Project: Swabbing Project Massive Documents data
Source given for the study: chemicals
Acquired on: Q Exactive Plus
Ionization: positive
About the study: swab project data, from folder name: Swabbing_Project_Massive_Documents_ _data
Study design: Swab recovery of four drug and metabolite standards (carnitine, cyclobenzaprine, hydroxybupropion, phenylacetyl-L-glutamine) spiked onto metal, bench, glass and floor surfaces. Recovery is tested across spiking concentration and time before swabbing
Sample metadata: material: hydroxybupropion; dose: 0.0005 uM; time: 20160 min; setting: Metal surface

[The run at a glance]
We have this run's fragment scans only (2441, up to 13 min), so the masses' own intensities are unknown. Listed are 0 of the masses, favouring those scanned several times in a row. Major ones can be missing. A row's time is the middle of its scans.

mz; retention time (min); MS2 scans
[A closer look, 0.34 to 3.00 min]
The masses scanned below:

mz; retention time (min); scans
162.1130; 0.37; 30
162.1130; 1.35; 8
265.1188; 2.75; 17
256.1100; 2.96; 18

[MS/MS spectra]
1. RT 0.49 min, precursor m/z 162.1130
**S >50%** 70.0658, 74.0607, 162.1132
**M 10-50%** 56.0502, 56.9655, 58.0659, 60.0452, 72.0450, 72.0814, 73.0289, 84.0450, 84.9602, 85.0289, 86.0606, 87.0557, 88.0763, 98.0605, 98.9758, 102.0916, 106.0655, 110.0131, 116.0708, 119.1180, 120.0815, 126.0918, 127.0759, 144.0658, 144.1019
Ion formula C7H16NO3+; adduct and structure open.
Peaks: 56.0502 C3H6N+ | 58.0659 C3H8N+ | 60.0452 C2H6NO+ | 70.0658 C4H8N+ (loss of C3H8O3) | 72.0450 C3H6NO+ (loss of C4H10O2) | 72.0814 C4H10N+ (loss of C3H6O3) | 73.0289 C3H5O2+ (loss of C4H11NO) | 74.0607 C3H8NO+ (loss of C4H8O2) | 84.0450 C4H6NO+ | 85.0289 C4H5O2+ | 86.0606 C4H8NO+ (loss of C3H8O2) | 88.0763 C4H10NO+ (loss of C3H6O2) | 98.0605 C5H8NO+ | 102.0916 C5H12NO+ (loss of C2H4O2) | 116.0708 C5H10NO2+ (loss of C2H6O) | 126.0918 C7H12NO+ (loss of 2 H2O) | 127.0759 C7H11O2+ (loss of H2O + NH3) | 144.1019 C7H14NO2+ (loss of H2O) | 162.1132 C7H16NO3+ precursor

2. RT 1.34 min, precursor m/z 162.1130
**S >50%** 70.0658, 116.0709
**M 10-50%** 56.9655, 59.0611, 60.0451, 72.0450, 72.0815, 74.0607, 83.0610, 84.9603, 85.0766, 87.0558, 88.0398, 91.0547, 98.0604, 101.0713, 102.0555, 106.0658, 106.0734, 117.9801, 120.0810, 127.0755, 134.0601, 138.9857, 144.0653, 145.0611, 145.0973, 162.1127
Ion formula C7H16NO3+; adduct and structure open.
Peaks: 60.0451 C2H6NO+ | 70.0658 C4H8N+ (loss of C3H8O3) | 72.0450 C3H6NO+ (loss of C4H10O2) | 72.0815 C4H10N+ (loss of C3H6O3) | 74.0607 C3H8NO+ (loss of C4H8O2) | 88.0398 C3H6NO2+ (loss of C4H10O) | 91.0547 C7H7+ | 98.0604 C5H8NO+ | 102.0555 C4H8NO2+ (loss of C3H8O) | 116.0709 C5H10NO2+ (loss of C2H6O) | 127.0755 C7H11O2+ (loss of H2O + NH3) | 162.1127 C7H16NO3+ precursor

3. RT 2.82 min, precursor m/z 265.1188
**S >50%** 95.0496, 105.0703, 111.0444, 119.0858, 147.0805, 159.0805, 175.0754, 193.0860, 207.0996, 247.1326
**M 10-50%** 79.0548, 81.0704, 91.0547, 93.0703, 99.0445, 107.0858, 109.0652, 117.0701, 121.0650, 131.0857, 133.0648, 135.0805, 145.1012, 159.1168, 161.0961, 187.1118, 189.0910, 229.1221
Ion formula C13H17N2O4+; adduct and structure open.
Peaks: 79.0548 C6H7+ | 81.0704 C6H9+ | 91.0547 C7H7+ | 93.0703 C7H9+ | 95.0496 C6H7O+ | 99.0445 C5H7O2+ | 105.0703 C8H9+ | 107.0858 C8H11+ | 109.0652 C7H9O+ | 111.0444 C6H7O2+ | 117.0701 C9H9+ | 119.0858 C9H11+ | 121.0650 C8H9O+ | 131.0857 C10H11+ | 133.0648 C9H9O+ | 135.0805 C9H11O+ | 145.1012 C11H13+ | 147.0805 C10H11O+ | 159.0805 C11H11O+ | 159.1168 C12H15+ | 161.0961 C11H13O+ | 175.0754 C11H11O2+ (loss of C2H6N2O2) | 189.0910 C12H13O2+ (loss of CH4N2O2) | 193.0860 C11H13O3+ (loss of C2H4N2O)

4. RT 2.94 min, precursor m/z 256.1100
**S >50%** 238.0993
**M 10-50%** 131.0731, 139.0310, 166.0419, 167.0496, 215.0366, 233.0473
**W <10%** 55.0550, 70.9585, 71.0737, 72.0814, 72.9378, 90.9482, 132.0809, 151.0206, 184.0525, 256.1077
Level 3: C13H18ClNO2 | [M+H]+ | Radafaxine or isomer | CC1NC(C)(C)COC1(O)c1cccc(Cl)c1.
Peaks: 55.0550 C4H7+ | 72.0814 C4H10N+ | 131.0731 C9H9N+• | 132.0809 C9H10N+ | 139.0310 C8H8Cl+ | 166.0419 C9H9ClN+ (loss of C4H10O2) | 167.0496 C9H10ClN+• | 184.0525 C9H11ClNO+ (loss of C4H8O) | 238.0993 C13H17ClNO+ (loss of H2O) | 256.1077 C13H19ClNO2+ precursor

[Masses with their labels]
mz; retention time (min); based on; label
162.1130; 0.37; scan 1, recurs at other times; C7H16NO3+ (perhaps background, or a peak's tail)
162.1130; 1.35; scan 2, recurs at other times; C7H16NO3+ (perhaps background, or a peak's tail)
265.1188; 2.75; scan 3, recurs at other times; C13H17N2O4+ (perhaps background, or a peak's tail)
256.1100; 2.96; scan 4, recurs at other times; tentatively Radafaxine or an isomer, C13H18ClNO2 [M+H]+ (perhaps background, or a peak's tail)